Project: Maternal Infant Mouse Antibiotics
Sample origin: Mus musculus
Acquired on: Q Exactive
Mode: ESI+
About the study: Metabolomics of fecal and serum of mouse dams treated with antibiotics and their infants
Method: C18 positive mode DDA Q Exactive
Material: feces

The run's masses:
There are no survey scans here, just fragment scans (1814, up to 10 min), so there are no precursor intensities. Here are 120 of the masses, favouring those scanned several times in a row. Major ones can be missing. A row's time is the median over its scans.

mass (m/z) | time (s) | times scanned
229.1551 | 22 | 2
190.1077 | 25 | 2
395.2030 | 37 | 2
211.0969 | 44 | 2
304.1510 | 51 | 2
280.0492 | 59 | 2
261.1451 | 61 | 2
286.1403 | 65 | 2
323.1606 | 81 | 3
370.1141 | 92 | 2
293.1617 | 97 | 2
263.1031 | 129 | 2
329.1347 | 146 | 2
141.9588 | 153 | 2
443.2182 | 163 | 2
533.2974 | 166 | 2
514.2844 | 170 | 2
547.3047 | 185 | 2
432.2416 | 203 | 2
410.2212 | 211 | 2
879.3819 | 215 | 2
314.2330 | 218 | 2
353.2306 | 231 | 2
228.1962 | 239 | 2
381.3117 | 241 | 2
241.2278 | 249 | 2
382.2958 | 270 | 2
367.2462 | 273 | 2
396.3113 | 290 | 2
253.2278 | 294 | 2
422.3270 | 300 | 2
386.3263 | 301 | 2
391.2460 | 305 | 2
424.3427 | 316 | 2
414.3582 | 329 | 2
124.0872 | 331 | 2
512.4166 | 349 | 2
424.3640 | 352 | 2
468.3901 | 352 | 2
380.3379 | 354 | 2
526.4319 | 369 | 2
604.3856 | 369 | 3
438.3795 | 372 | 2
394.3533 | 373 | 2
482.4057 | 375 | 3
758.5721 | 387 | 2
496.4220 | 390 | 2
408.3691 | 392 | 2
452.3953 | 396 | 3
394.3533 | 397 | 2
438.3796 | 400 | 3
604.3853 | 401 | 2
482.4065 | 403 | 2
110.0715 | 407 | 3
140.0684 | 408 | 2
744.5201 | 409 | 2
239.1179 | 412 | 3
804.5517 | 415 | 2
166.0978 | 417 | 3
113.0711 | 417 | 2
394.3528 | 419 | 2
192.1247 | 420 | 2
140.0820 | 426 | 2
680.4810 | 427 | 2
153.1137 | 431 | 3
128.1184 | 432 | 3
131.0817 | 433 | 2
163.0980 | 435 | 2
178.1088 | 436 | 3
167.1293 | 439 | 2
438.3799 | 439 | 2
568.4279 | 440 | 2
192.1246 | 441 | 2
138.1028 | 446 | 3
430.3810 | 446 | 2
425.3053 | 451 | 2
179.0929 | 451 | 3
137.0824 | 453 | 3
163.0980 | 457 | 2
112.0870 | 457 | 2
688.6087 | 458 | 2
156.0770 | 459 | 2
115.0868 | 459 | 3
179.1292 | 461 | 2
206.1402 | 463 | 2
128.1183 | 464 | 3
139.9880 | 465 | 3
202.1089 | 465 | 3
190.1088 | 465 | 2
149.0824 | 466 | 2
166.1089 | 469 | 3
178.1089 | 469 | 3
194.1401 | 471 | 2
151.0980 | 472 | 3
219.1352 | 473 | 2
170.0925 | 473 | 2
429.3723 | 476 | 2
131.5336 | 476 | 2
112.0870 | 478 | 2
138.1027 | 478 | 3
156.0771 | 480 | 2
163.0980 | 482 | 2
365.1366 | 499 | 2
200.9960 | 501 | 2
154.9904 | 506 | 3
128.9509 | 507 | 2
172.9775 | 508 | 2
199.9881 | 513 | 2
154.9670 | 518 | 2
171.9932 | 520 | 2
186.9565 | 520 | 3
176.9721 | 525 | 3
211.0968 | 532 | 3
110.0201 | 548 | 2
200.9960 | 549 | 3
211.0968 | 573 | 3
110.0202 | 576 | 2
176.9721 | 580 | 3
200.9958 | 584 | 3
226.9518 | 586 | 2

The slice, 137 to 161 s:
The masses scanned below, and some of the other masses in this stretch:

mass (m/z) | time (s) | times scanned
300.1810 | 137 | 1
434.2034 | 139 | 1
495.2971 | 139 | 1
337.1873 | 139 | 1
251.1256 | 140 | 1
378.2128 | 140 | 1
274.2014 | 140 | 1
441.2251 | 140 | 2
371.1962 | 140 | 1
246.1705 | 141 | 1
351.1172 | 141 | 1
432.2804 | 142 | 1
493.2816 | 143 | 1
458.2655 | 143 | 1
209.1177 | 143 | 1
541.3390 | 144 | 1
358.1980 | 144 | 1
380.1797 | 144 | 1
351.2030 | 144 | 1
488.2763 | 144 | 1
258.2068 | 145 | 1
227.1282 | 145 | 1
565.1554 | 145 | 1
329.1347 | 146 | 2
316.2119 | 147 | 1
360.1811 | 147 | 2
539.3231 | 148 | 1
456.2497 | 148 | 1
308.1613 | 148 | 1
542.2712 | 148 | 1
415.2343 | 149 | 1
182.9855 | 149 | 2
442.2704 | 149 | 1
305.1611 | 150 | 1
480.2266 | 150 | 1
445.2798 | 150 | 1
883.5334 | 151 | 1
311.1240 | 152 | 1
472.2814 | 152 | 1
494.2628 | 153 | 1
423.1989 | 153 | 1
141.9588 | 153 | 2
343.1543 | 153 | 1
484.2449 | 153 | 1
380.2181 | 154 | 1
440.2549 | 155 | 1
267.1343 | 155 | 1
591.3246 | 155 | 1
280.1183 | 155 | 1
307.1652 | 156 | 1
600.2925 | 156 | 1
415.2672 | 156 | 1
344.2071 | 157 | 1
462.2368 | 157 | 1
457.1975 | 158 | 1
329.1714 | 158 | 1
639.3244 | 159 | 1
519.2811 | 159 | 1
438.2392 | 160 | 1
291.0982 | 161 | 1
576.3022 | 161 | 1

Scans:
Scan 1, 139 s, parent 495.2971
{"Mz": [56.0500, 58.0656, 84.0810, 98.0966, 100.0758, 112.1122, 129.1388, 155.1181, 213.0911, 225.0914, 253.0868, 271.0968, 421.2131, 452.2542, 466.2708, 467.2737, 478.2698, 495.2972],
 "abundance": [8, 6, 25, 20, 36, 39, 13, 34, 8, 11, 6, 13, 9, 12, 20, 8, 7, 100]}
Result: Ion C28H39N4O4+, likely [M+H]+ of C28H38N4O4; structure open. (p = 0.95). Class: Macrolactams.
Ranked candidates for C28H38N4O4 [M+H]+: O=C1CC2NCCCNCCCCN(CCCN1)C(=O)CCc1ccc(O)c(c1)Oc1ccc2cc1 (in silico): 0.17; O=C1CC2NCCCNCCCCN(CCCN1)C(=O)C(Cc1ccc(O)cc1)c1cc2ccc1O (in silico): 0.03; other: 0.80
Peak assignments: 495.2972 = precursor; 478.2698 = C28H36N3O4+ (NH3 lost); 466.2708 = C27H36N3O4+ (CH3N lost); 452.2542 = C26H34N3O4+ (C2H5N lost); 421.2131 = C25H29N2O4+ (C3H10N2 lost); 271.0968 = C16H15O4+; 253.0868 = C16H13O3+; 225.0914 = C15H13O2+; 213.0911 = C14H13O2+; 155.1181 = C8H15N2O+; 129.1388 = C7H17N2+; 112.1122 = C7H14N+; 100.0758 = C5H10NO+; 98.0966 = C6H12N+; 84.0810 = C5H10N+; 58.0656 = C3H8N+; 56.0500 = C3H6N+

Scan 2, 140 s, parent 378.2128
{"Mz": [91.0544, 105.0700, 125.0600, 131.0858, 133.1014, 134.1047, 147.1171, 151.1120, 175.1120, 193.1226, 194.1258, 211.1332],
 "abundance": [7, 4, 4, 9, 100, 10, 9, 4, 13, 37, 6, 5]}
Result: Ion C17H32NO8+, likely [M+NH4]+ of C17H28O8; structure open. (p = 0.93).
Peak assignments: 211.1332 = C12H19O3+ (C5H13NO5 lost); 193.1226 = C12H17O2+; 175.1120 = C12H15O+; 147.1171 = C11H15+; 133.1014 = C10H13+; 131.0858 = C10H11+; 105.0700 = C8H9+; 91.0544 = C7H7+

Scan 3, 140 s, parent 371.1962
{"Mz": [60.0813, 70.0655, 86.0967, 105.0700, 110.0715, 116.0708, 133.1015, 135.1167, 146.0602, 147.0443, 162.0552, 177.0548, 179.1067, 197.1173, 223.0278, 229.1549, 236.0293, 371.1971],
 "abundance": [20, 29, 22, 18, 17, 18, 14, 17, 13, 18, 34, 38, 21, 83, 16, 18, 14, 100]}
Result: Best ion formula, uncertain: C21H27N2O4+. A better scan would help confirm this. (p = 0.71).
Ranked candidates for C21H27N2O4 [M]+: C[N+](C)(C)C(Cc1ccc(O)cc1)C(=O)NC(Cc1ccccc1)C(=O)O (in silico): 0.14; other: 0.86
Peak assignments: 371.1971 = precursor; 229.1549 = C11H21N2O3+ (C10H6O lost); 197.1173 = C11H17O3+ (C10H10N2O lost); 179.1067 = C11H15O2+ (C10H12N2O2 lost); 177.0548 = C10H9O3+ (C11H18N2O lost); 162.0552 = C9H8NO2+; 147.0443 = C9H7O2+; 146.0602 = C9H8NO+; 135.1167 = C10H15+; 133.1015 = C10H13+; 116.0708 = C5H10NO2+; 105.0700 = C8H9+; 86.0967 = C5H12N+; 70.0655 = C4H8N+; 60.0813 = C3H10N+

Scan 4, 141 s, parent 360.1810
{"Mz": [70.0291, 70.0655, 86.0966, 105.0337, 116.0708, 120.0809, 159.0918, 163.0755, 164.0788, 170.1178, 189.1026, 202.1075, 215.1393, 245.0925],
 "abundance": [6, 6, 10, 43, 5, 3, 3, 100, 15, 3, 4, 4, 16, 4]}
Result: Tentatively Di(propylene glycol) dibenzoate, CC(COCC(C)OC(=O)c1ccccc1)OC(=O)c1ccccc1 (C20H22O5, [M+NH4]+). (p = 0.59). Class: Benzene and substituted derivatives.
Ranked candidates for C20H22O5 [M+NH4]+: Di(propylene glycol) dibenzoate, CC(COCC(C)OC(=O)c1ccccc1)OC(=O)c1ccccc1: 0.59; 2-(2-benzoyloxypropoxy)propyl benzoate, CC(COC(=O)c1ccccc1)OCC(C)OC(=O)c1ccccc1: 0.14; 2-(1-benzoyloxypropan-2-yloxy)propyl benzoate, CC(COC(=O)c1ccccc1)OC(C)COC(=O)c1ccccc1: 0.06; 3-(3-benzoyloxypropoxy)propyl benzoate, O=C(OCCCOCCCOC(=O)c1ccccc1)c1ccccc1: 0.04; other: 0.17
Peak assignments: 163.0755 = C10H11O2+ (C10H15NO3 lost); 105.0337 = C7H5O+

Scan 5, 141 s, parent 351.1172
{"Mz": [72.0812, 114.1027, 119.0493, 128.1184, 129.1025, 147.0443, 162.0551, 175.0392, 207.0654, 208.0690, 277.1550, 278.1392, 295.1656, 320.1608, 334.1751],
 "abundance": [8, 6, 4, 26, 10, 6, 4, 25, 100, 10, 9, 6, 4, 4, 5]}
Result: Ion C14H20N2NaO7+, likely [M+Na]+ of C14H20N2O7; structure open. This ion alone may not settle the call. (p = 0.92).
Peak assignments: 207.0654 = C11H11O4+ (C3H9N2NaO3 lost); 175.0392 = C10H7O3+; 147.0443 = C9H7O2+; 129.1025 = C6H13N2O+; 72.0812 = C4H10N+

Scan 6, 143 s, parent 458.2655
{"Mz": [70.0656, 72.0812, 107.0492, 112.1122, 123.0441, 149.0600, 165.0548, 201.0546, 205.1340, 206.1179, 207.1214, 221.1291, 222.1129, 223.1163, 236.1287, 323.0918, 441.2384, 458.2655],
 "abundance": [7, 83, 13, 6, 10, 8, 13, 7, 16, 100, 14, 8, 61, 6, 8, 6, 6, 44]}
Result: Ion C25H36N3O5+, likely [M+H]+ of C25H35N3O5; structure open. (p = 0.98). Class: Phenols.
Ranked candidates for C25H35N3O5 [M+H]+: NCCCCN(CCCNC(=O)CCc1ccc(O)cc1)C(=O)CCc1ccc(O)c(O)c1 (in silico): 0.10; NCCCCN(CCCNC(=O)CCc1ccc(O)c(O)c1)C(=O)CCc1ccc(O)cc1 (in silico): 0.06; other: 0.84
Peak assignments: 458.2655 = precursor; 441.2384 = C25H33N2O5+ (NH3 lost); 236.1287 = C13H18NO3+; 222.1129 = C12H16NO3+; 221.1291 = C12H17N2O2+; 206.1179 = C12H16NO2+; 205.1340 = C12H17N2O+; 201.0546 = C12H9O3+; 165.0548 = C9H9O3+; 149.0600 = C9H9O2+; 123.0441 = C7H7O2+; 112.1122 = C7H14N+; 107.0492 = C7H7O+; 72.0812 = C4H10N+; 70.0656 = C4H8N+

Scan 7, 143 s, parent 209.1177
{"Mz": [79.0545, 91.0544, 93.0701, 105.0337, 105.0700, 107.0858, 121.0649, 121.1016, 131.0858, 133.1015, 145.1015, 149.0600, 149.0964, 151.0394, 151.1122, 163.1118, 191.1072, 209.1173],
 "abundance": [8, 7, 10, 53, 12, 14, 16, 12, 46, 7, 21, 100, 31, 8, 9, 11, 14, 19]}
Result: The ion is C12H17O3+. (p = 0.99).
Peak assignments: 209.1173 = precursor; 191.1072 = C12H15O2+ (H2O lost); 163.1118 = C11H15O+ (CH2O2 lost); 151.1122 = C10H15O+ (C2H2O2 lost); 151.0394 = C8H7O3+ (C4H10 lost); 149.0964 = C10H13O+ (C2H4O2 lost); 149.0600 = C9H9O2+ (C3H8O lost); 145.1015 = C11H13+ (CH2O2 + H2O lost); 133.1015 = C10H13+ (C2H4O3 lost); 131.0858 = C10H11+ (C2H6O3 lost); 121.1016 = C9H13+ (C3H4O3 lost); 121.0649 = C8H9O+ (C4H8O2 lost); 107.0858 = C8H11+ (C4H6O3 lost); 105.0700 = C8H9+ (C4H8O3 lost); 105.0337 = C7H5O+ (C5H12O2 lost); 93.0701 = C7H9+ (C5H8O3 lost); 91.0544 = C7H7+ (C5H10O3 lost); 79.0545 = C6H7+ (C6H10O3 lost)

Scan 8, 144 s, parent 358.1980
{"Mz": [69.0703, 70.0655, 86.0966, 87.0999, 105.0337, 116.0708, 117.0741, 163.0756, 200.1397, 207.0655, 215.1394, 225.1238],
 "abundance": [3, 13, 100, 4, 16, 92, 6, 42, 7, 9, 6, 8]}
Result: Ion C16H28N3O6+, likely [M+H]+ of C16H27N3O6; structure open. (p = 1.00). Class: Carboxylic acids and derivatives.
Peak assignments: 225.1238 = C11H17N2O3+ (C5H11NO3 lost); 215.1394 = C10H19N2O3+ (C6H9NO3 lost); 200.1397 = C9H18N3O2+ (C7H10O4 lost); 163.0756 = C10H11O2+ (C6H17N3O4 lost); 116.0708 = C5H10NO2+; 105.0337 = C7H5O+; 86.0966 = C5H12N+; 70.0655 = C4H8N+

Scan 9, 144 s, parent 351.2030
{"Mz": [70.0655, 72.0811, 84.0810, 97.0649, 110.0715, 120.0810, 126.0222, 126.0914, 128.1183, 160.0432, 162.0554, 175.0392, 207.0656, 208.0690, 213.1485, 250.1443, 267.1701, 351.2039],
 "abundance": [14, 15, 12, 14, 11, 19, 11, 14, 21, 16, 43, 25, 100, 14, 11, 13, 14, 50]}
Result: Ion C17H27N4O4+, likely [M+H]+ of C17H26N4O4; structure open. (p = 0.71).
Peak assignments: 351.2039 = precursor; 267.1701 = C14H23N2O3+ (C3H4N2O lost); 250.1443 = C14H20NO3+ (C3H7N3O lost); 213.1485 = C12H21O3+ (C5H6N4O lost); 207.0656 = C11H11O4+ (C6H16N4 lost); 175.0392 = C10H7O3+ (C7H20N4O lost); 162.0554 = C9H8NO2+ (C8H19N3O2 lost); 128.1183 = C6H14N3+; 126.0914 = C7H12NO+; 120.0810 = C8H10N+; 110.0715 = C5H8N3+; 97.0649 = C6H9O+; 84.0810 = C5H10N+; 72.0811 = C4H10N+; 70.0655 = C4H8N+

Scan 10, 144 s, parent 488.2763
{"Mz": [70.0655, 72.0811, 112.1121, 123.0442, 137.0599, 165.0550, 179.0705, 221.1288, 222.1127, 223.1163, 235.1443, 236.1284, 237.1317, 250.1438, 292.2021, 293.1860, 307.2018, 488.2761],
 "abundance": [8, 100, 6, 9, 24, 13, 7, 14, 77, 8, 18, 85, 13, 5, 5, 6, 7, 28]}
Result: The ion is C26H38N3O6+. (p = 0.99). Class: Phenols.
Peak assignments: 488.2761 = precursor; 307.2018 = C17H27N2O3+ (C9H11NO3 lost); 293.1860 = C16H25N2O3+ (C10H13NO3 lost); 292.2021 = C16H26N3O2+ (C10H12O4 lost); 250.1438 = C14H20NO3+; 236.1284 = C13H18NO3+; 235.1443 = C13H19N2O2+; 222.1127 = C12H16NO3+; 221.1288 = C12H17N2O2+; 179.0705 = C10H11O3+; 165.0550 = C9H9O3+; 137.0599 = C8H9O2+; 123.0442 = C7H7O2+; 112.1121 = C7H14N+; 72.0811 = C4H10N+; 70.0655 = C4H8N+

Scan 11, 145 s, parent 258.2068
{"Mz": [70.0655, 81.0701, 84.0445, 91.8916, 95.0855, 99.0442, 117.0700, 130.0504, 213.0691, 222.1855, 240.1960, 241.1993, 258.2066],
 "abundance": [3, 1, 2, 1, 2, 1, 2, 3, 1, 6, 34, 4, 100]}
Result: Ion C14H28NO3+, likely [M+H]+ of C14H27NO3; structure open. (p = 0.91).
Ranked candidates for C14H27NO3 [M+H]+: CC1NC(CCCCCCCC(=O)O)CCC1O: 0.21; other: 0.79
Peak assignments: 258.2066 = precursor; 240.1960 = C14H26NO2+ (H2O lost); 222.1855 = C14H24NO+ (2 H2O lost); 130.0504 = C5H8NO3+ (C9H20 lost); 117.0700 = C9H9+; 95.0855 = C7H11+ (C7H17NO3 lost); 84.0445 = C4H6NO+ (C10H22O2 lost); 70.0655 = C4H8N+ (C10H20O3 lost)

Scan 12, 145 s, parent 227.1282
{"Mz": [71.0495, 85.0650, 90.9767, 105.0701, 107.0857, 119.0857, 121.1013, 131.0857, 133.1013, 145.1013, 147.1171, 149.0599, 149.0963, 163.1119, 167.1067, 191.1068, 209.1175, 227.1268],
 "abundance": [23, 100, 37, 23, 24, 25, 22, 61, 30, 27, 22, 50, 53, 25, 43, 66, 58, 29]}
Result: The ion is C12H19O4+. (p = 1.00).
Peak assignments: 227.1268 = precursor; 209.1175 = C12H17O3+ (H2O lost); 191.1068 = C12H15O2+ (2 H2O lost); 167.1067 = C10H15O2+ (C2H4O2 lost); 163.1119 = C11H15O+ (CH2O2 + H2O lost); 149.0963 = C10H13O+ (C2H6O3 lost); 149.0599 = C9H9O2+; 147.1171 = C11H15+ (CH4O4 lost); 145.1013 = C11H13+; 133.1013 = C10H13+ (C2H6O4 lost); 131.0857 = C10H11+; 121.1013 = C9H13+ (C3H6O4 lost); 119.0857 = C9H11+ (C3H8O4 lost); 107.0857 = C8H11+ (C4H8O4 lost); 105.0701 = C8H9+ (C4H10O4 lost); 85.0650 = C5H9O+ (C7H10O3 lost); 71.0495 = C4H7O+ (C8H12O3 lost)

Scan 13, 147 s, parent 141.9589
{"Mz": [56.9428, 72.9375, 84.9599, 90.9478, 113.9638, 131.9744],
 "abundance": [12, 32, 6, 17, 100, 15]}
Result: Reads as inorganic or metal-containing ion. (p = 0.80)

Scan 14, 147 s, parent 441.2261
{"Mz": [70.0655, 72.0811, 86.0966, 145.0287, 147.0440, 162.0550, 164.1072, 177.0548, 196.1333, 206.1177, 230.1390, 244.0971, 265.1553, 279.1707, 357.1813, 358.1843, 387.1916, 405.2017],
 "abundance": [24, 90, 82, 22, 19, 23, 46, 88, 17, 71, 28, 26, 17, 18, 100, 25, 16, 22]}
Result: Low-mass fragments fit 164.1072 C10H14NO+, 86.0966 C5H12N+, 72.0811 C4H10N+, 70.0655 C4H8N+. Commonly read as 86.0966 (leucine or isoleucine immonium), 70.0655 (proline immonium), though other structures fit.

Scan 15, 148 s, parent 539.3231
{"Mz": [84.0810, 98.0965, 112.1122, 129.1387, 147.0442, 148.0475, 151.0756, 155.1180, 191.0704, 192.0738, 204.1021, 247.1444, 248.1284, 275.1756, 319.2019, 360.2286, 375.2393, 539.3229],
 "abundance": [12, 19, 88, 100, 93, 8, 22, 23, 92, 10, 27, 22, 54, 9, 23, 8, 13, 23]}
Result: Ion C30H43N4O5+, likely [M+H]+ of C30H42N4O5; structure open. (p = 0.97).
Ranked candidates for C30H42N4O5 [M+H]+: COc1ccc(C=CC(=O)N2CCCCNCCCNC(c3ccc(O)cc3)CC(=O)NCCC2)cc1OC (in silico): 0.13; other: 0.87
Peak assignments: 539.3229 = precursor; 375.2393 = C20H31N4O3+ (C10H12O2 lost); 360.2286 = C20H30N3O3+ (C10H13NO2 lost); 319.2019 = C18H27N2O3+; 275.1756 = C16H23N2O2+; 248.1284 = C14H18NO3+; 247.1444 = C14H19N2O2+; 204.1021 = C12H14NO2+; 191.0704 = C11H11O3+; 155.1180 = C8H15N2O+; 151.0756 = C9H11O2+; 147.0442 = C9H7O2+; 129.1387 = C7H17N2+; 112.1122 = C7H14N+; 98.0965 = C6H12N+; 84.0810 = C5H10N+

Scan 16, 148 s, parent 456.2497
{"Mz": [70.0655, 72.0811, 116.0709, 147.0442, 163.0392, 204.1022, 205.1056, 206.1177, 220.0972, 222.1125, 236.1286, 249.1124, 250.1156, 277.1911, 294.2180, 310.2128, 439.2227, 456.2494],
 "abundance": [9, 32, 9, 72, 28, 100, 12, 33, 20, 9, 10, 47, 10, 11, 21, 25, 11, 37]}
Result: Ion C25H34N3O5+, likely [M+H]+ of C25H33N3O5; structure open. (p = 0.92). Class: Cinnamic acids and derivatives.
Ranked candidates for C25H33N3O5 [M+H]+: NCCCNCCCCN(C(=O)C=Cc1ccc(O)cc1)C(=O)CCc1ccc(O)c(O)c1: 0.11; O=C(C=Cc1ccc(O)cc1)NCCCNCCCCNC(=O)CCc1ccc(O)c(O)c1 (in silico): 0.06; other: 0.83
Peak assignments: 456.2494 = precursor; 439.2227 = C25H31N2O5+ (NH3 lost); 310.2128 = C16H28N3O3+ (C9H6O2 lost); 294.2180 = C16H28N3O2+ (C9H6O3 lost); 277.1911 = C16H25N2O2+ (C9H9NO3 lost); 249.1124 = C14H17O4+; 236.1286 = C13H18NO3+; 222.1125 = C12H16NO3+; 220.0972 = C12H14NO3+; 206.1177 = C12H16NO2+; 204.1022 = C12H14NO2+; 163.0392 = C9H7O3+; 147.0442 = C9H7O2+; 116.0709 = C5H10NO2+; 72.0811 = C4H10N+; 70.0655 = C4H8N+

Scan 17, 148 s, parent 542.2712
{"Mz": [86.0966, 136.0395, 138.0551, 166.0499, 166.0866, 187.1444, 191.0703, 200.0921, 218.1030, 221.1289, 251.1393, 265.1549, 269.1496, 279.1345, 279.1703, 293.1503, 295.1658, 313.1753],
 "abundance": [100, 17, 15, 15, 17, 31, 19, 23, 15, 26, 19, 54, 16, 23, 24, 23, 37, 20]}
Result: Ion C25H40N3O10+, likely [M+H]+ of C25H39N3O10; structure open. (p = 0.92).
Ranked candidates for C25H39N3O10 [M+H]+: CC(C)CC(NC(=O)C(NCC(=O)C(O)C(O)C(O)CO)C(C)O)C(=O)NC(Cc1ccccc1)C(=O)O (in silico): 0.16; CCC(C)C(NC(=O)C(NCC(=O)C(O)C(O)C(O)CO)C(C)O)C(=O)NC(Cc1ccccc1)C(=O)O (in silico): 0.03; other: 0.81
Peak assignments: 295.1658 = C15H23N2O4+; 293.1503 = C15H21N2O4+; 279.1703 = C15H23N2O3+; 279.1345 = C14H19N2O4+; 269.1496 = C13H21N2O4+; 265.1549 = C14H21N2O3+; 251.1393 = C13H19N2O3+; 221.1289 = C12H17N2O2+; 218.1030 = C9H16NO5+; 200.0921 = C9H14NO4+; 191.0703 = C11H11O3+; 187.1444 = C9H19N2O2+; 166.0866 = C9H12NO2+; 166.0499 = C8H8NO3+; 138.0551 = C7H8NO2+; 136.0395 = C7H6NO2+; 86.0966 = C5H12N+

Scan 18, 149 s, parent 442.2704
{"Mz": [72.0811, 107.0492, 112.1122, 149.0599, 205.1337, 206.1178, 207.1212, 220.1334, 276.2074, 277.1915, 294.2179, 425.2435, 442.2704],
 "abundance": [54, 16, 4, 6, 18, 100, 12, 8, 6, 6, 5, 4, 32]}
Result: The ion is C25H36N3O4+. (p = 0.99). Class: Phenols.
Peak assignments: 442.2704 = precursor; 294.2179 = C16H28N3O2+ (C9H8O2 lost); 277.1915 = C16H25N2O2+ (C9H11NO2 lost); 276.2074 = C16H26N3O+ (C9H10O3 lost); 220.1334 = C13H18NO2+; 206.1178 = C12H16NO2+; 205.1337 = C12H17N2O+; 149.0599 = C9H9O2+; 112.1122 = C7H14N+; 107.0492 = C7H7O+; 72.0811 = C4H10N+

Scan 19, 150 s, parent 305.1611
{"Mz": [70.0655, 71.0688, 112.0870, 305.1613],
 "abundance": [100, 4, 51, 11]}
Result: Best ion formula, uncertain: C15H21N4O3+. (p = 0.54).
Ranked candidates for C15H20N4O3 [M+H]+: COc1cc(C=CC(=O)NC2CCCN2C(=N)N)ccc1O (in silico): 0.13; other: 0.87
Peak assignments: 305.1613 = precursor; 112.0870 = C5H10N3+ (C10H11NO3 lost); 70.0655 = C4H8N+

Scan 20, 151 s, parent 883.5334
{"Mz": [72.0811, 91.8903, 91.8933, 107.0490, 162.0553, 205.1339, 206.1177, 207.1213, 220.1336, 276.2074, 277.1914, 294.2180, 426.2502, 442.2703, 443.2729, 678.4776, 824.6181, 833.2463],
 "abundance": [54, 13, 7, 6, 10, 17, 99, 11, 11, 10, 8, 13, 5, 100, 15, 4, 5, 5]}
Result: The ion is C50H71N6O8+. (p = 0.91).
Peak assignments: 678.4776 = C48H60N3+; 442.2703 = C25H36N3O4+; 294.2180 = C16H28N3O2+; 277.1914 = C16H25N2O2+; 276.2074 = C16H26N3O+; 220.1336 = C13H18NO2+; 206.1177 = C12H16NO2+; 205.1339 = C12H17N2O+; 162.0553 = C9H8NO2+; 107.0490 = C7H7O+; 72.0811 = C4H10N+

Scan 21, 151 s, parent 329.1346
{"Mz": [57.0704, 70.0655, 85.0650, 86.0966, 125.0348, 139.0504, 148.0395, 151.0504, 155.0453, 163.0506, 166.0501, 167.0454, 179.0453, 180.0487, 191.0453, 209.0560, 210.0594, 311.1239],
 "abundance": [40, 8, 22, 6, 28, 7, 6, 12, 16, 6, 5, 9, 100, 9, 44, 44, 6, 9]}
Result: Elutes with scan 5, and the two masses fit one molecule, C14H20N2O7, as [M+Na]+ there and [M+H]+ here. The ion is then C14H21N2O7+.
Peak assignments: 311.1239 = C14H19N2O6+ (H2O lost); 209.0560 = C9H9N2O4+ (C5H12O3 lost); 179.0453 = C8H7N2O3+ (C6H14O4 lost); 167.0454 = C7H7N2O3+ (C7H14O4 lost); 166.0501 = C8H8NO3+ (C6H13NO4 lost); 163.0506 = C8H7N2O2+ (C6H14O5 lost); 155.0453 = C6H7N2O3+ (C8H14O4 lost); 151.0504 = C7H7N2O2+ (C7H14O5 lost); 148.0395 = C8H6NO2+ (C6H15NO5 lost); 139.0504 = C6H7N2O2+ (C8H14O5 lost); 125.0348 = C5H5N2O2+; 86.0966 = C5H12N+; 85.0650 = C5H9O+; 70.0655 = C4H8N+; 57.0704 = C4H9+

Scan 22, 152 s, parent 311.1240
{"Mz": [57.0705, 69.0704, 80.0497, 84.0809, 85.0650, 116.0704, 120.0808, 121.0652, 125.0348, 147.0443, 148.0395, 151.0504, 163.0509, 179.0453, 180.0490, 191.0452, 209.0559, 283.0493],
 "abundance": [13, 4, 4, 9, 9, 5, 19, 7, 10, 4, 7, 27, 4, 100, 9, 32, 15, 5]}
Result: The ion is C14H19N2O6+. (p = 0.95).
Peak assignments: 209.0559 = C9H9N2O4+ (C5H10O2 lost); 191.0452 = C9H7N2O3+ (C5H12O3 lost); 179.0453 = C8H7N2O3+ (C6H12O3 lost); 151.0504 = C7H7N2O2+ (C7H12O4 lost); 148.0395 = C8H6NO2+ (C6H13NO4 lost); 147.0443 = C9H7O2+ (C5H12N2O4 lost); 125.0348 = C5H5N2O2+ (C9H14O4 lost); 121.0652 = C8H9O+ (C6H10N2O5 lost); 120.0808 = C8H10N+ (C6H9NO6 lost); 116.0704 = C5H10NO2+ (C9H9NO4 lost); 85.0650 = C5H9O+; 84.0809 = C5H10N+; 80.0497 = C5H6N+; 57.0705 = C4H9+

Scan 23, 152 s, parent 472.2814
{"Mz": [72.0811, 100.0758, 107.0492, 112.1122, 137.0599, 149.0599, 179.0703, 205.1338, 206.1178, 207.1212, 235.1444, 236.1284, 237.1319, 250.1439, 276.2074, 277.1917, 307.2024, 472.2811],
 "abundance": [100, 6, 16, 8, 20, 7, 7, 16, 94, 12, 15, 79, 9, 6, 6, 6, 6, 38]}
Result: Ion C26H38N3O5+, likely [M+H]+ of C26H37N3O5; structure open. (p = 0.94). Class: Phenols.
Ranked candidates for C26H37N3O5 [M+H]+: COc1cc(CCC(=O)NCCCN(CCCCN)C(=O)CCc2ccc(O)cc2)ccc1O (in silico): 0.12; COc1cc(CCC(=O)N(CCCCN)CCCNC(=O)CCc2ccc(O)cc2)ccc1O (in silico): 0.05; other: 0.83
Peak assignments: 472.2811 = precursor; 307.2024 = C17H27N2O3+ (C9H11NO2 lost); 277.1917 = C16H25N2O2+ (C10H13NO3 lost); 276.2074 = C16H26N3O+ (C10H12O4 lost); 250.1439 = C14H20NO3+; 236.1284 = C13H18NO3+; 235.1444 = C13H19N2O2+; 206.1178 = C12H16NO2+; 205.1338 = C12H17N2O+; 179.0703 = C10H11O3+; 149.0599 = C9H9O2+; 137.0599 = C8H9O2+; 112.1122 = C7H14N+; 107.0492 = C7H7O+; 100.0758 = C5H10NO+; 72.0811 = C4H10N+

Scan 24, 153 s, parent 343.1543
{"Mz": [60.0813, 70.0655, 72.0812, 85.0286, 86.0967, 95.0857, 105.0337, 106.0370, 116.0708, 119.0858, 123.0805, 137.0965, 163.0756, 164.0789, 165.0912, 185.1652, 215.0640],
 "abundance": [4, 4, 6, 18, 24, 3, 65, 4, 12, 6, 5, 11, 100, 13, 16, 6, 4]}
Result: Low-mass fragments fit 165.0912 C10H13O2+, 137.0965 C9H13O+, 123.0805 C8H11O+, 119.0858 C9H11+, 116.0708 C5H10NO2+, 86.0967 C5H12N+, 85.0286 C4H5O2+, 72.0812 C4H10N+. Commonly read as 86.0967 (leucine or isoleucine immonium), 85.0286 (the acylcarnitine marker), though other structures fit.

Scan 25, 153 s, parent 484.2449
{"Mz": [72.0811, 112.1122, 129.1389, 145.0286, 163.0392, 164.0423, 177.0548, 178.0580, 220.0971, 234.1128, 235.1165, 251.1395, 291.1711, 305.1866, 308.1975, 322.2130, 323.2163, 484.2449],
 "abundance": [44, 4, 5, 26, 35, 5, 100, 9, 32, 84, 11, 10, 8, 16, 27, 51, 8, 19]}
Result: The ion is C26H34N3O6+. (p = 1.00).
Peak assignments: 484.2449 = precursor; 322.2130 = C17H28N3O3+ (C9H6O3 lost); 308.1975 = C16H26N3O3+ (C10H8O3 lost); 305.1866 = C17H25N2O3+ (C9H9NO3 lost); 291.1711 = C16H23N2O3+ (C10H11NO3 lost); 251.1395 = C13H19N2O3+; 234.1128 = C13H16NO3+; 220.0971 = C12H14NO3+; 177.0548 = C10H9O3+; 163.0392 = C9H7O3+; 145.0286 = C9H5O2+; 129.1389 = C7H17N2+; 112.1122 = C7H14N+; 72.0811 = C4H10N+

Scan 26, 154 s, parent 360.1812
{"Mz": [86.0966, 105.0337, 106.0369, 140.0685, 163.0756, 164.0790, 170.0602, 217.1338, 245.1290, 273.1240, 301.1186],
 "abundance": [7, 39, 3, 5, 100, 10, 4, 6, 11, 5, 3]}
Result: Tentatively Di(propylene glycol) dibenzoate, CC(COCC(C)OC(=O)c1ccccc1)OC(=O)c1ccccc1 (C20H22O5, [M+NH4]+). (p = 0.60).
Ranked candidates for C20H22O5 [M+NH4]+: Di(propylene glycol) dibenzoate, CC(COCC(C)OC(=O)c1ccccc1)OC(=O)c1ccccc1: 0.60; 2-(2-benzoyloxypropoxy)propyl benzoate, CC(COC(=O)c1ccccc1)OCC(C)OC(=O)c1ccccc1: 0.14; 2-(1-benzoyloxypropan-2-yloxy)propyl benzoate, CC(COC(=O)c1ccccc1)OC(C)COC(=O)c1ccccc1: 0.06; 3-(3-benzoyloxypropoxy)propyl benzoate, O=C(OCCCOCCCOC(=O)c1ccccc1)c1ccccc1: 0.04; other: 0.16
Peak assignments: 163.0756 = C10H11O2+ (C10H15NO3 lost); 105.0337 = C7H5O+

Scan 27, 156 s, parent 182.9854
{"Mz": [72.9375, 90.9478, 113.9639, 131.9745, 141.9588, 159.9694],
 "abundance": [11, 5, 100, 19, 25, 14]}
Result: Reads as inorganic or metal-containing ion. (p = 0.80)

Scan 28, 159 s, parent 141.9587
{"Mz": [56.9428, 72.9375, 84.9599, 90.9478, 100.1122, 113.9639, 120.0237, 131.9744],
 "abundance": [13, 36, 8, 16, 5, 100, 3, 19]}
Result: Reads as inorganic or metal-containing ion. (p = 0.80)

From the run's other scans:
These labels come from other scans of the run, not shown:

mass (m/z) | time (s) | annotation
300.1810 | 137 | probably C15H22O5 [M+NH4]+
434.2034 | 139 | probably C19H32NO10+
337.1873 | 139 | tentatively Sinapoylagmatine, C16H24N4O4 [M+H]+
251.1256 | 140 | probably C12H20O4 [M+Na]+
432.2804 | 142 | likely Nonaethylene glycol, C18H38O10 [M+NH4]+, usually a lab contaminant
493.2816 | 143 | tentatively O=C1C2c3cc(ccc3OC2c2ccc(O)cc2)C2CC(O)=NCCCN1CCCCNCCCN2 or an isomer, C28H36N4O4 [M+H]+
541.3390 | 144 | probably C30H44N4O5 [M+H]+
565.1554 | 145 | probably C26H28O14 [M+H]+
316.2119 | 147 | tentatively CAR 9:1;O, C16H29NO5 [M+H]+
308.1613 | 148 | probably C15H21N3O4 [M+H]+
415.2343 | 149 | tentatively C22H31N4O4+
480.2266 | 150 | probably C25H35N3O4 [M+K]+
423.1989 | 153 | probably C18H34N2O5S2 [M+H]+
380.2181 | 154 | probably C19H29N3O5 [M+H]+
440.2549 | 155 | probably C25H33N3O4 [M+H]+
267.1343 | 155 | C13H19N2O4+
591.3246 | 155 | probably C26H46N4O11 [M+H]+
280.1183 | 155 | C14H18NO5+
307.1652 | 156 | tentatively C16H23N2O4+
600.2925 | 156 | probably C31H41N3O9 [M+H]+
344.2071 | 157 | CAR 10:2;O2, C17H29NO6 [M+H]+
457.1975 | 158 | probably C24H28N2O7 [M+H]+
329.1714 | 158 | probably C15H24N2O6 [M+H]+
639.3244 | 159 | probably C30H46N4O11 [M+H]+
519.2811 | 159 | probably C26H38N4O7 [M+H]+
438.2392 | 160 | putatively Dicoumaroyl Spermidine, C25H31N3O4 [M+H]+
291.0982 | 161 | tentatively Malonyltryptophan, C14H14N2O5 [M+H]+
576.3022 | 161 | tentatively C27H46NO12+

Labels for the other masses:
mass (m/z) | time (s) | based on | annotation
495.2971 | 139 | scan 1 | probably C28H38N4O4 [M+H]+
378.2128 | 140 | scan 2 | probably C17H28O8 [M+NH4]+
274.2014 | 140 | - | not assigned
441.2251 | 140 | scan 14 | not assigned
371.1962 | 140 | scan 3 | tentatively C21H27N2O4+
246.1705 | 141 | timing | probably [M+NH4]+ of the molecule that gives 251.1256 (C12H20O4)
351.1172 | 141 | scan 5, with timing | probably [M+Na]+ of the molecule that gives 329.1347 (C14H20N2O7)
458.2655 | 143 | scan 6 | probably C25H35N3O5 [M+H]+
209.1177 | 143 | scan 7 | C12H17O3+
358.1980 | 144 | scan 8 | probably C16H27N3O6 [M+H]+
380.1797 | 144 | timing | probably [M+Na]+ of the molecule that gives 358.1980 (C16H27N3O6)
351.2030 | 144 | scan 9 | probably C17H26N4O4 [M+H]+
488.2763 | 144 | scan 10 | C26H38N3O6+
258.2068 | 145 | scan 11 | probably C14H27NO3 [M+H]+
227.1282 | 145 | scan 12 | C12H19O4+
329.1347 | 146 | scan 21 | probably C14H20N2O7 [M+H]+
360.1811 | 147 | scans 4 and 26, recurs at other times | tentatively Di(propylene glycol) dibenzoate, C20H22O5 [M+NH4]+, usually a lab contaminant (perhaps background, or a peak's tail)
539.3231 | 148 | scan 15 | probably C30H42N4O5 [M+H]+
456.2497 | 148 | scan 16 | probably C25H33N3O5 [M+H]+
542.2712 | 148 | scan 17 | probably C25H39N3O10 [M+H]+
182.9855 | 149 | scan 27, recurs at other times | probably an inorganic or metal-containing ion (perhaps background, or a peak's tail)
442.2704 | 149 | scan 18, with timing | probably [M+H]+ of the molecule that gives 480.2266 (C25H35N3O4)
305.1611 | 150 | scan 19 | tentatively C15H21N4O3+
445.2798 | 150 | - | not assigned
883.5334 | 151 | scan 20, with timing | probably [2M+H]+ of the molecule that gives 480.2266 (C25H35N3O4)
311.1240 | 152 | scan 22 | C14H19N2O6+
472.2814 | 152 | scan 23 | probably C26H37N3O5 [M+H]+
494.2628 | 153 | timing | probably [M+Na]+ of the molecule that gives 472.2814 (C26H37N3O5)
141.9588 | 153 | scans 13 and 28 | probably an inorganic or metal-containing ion
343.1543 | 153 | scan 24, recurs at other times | not assigned (perhaps background, or a peak's tail)
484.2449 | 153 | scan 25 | C26H34N3O6+
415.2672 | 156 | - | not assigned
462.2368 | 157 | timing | probably [M+Na]+ of the molecule that gives 440.2549 (C25H33N3O4)

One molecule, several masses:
- At 140 s, 2 masses probably come from one molecule, C12H20O4: 251.1256 [M+Na]+ and 246.1705 [M+NH4]+.
- At 144 s, 2 masses probably come from one molecule, C16H27N3O6: 358.1980 [M+H]+ and 380.1797 [M+Na]+.
- At 146 s, 2 masses probably come from one molecule, C14H20N2O7: 329.1347 [M+H]+ and 351.1172 [M+Na]+.
- At 150 s, 3 masses probably come from one molecule, C25H35N3O4: 480.2266 [M+K]+, 442.2704 [M+H]+ and 883.5334 [2M+H]+.
- At 152 s, 2 masses probably come from one molecule, C26H37N3O5: 472.2814 [M+H]+ and 494.2628 [M+Na]+.
- At 155 s, 2 masses probably come from one molecule, C25H33N3O4: 440.2549 [M+H]+ and 462.2368 [M+Na]+.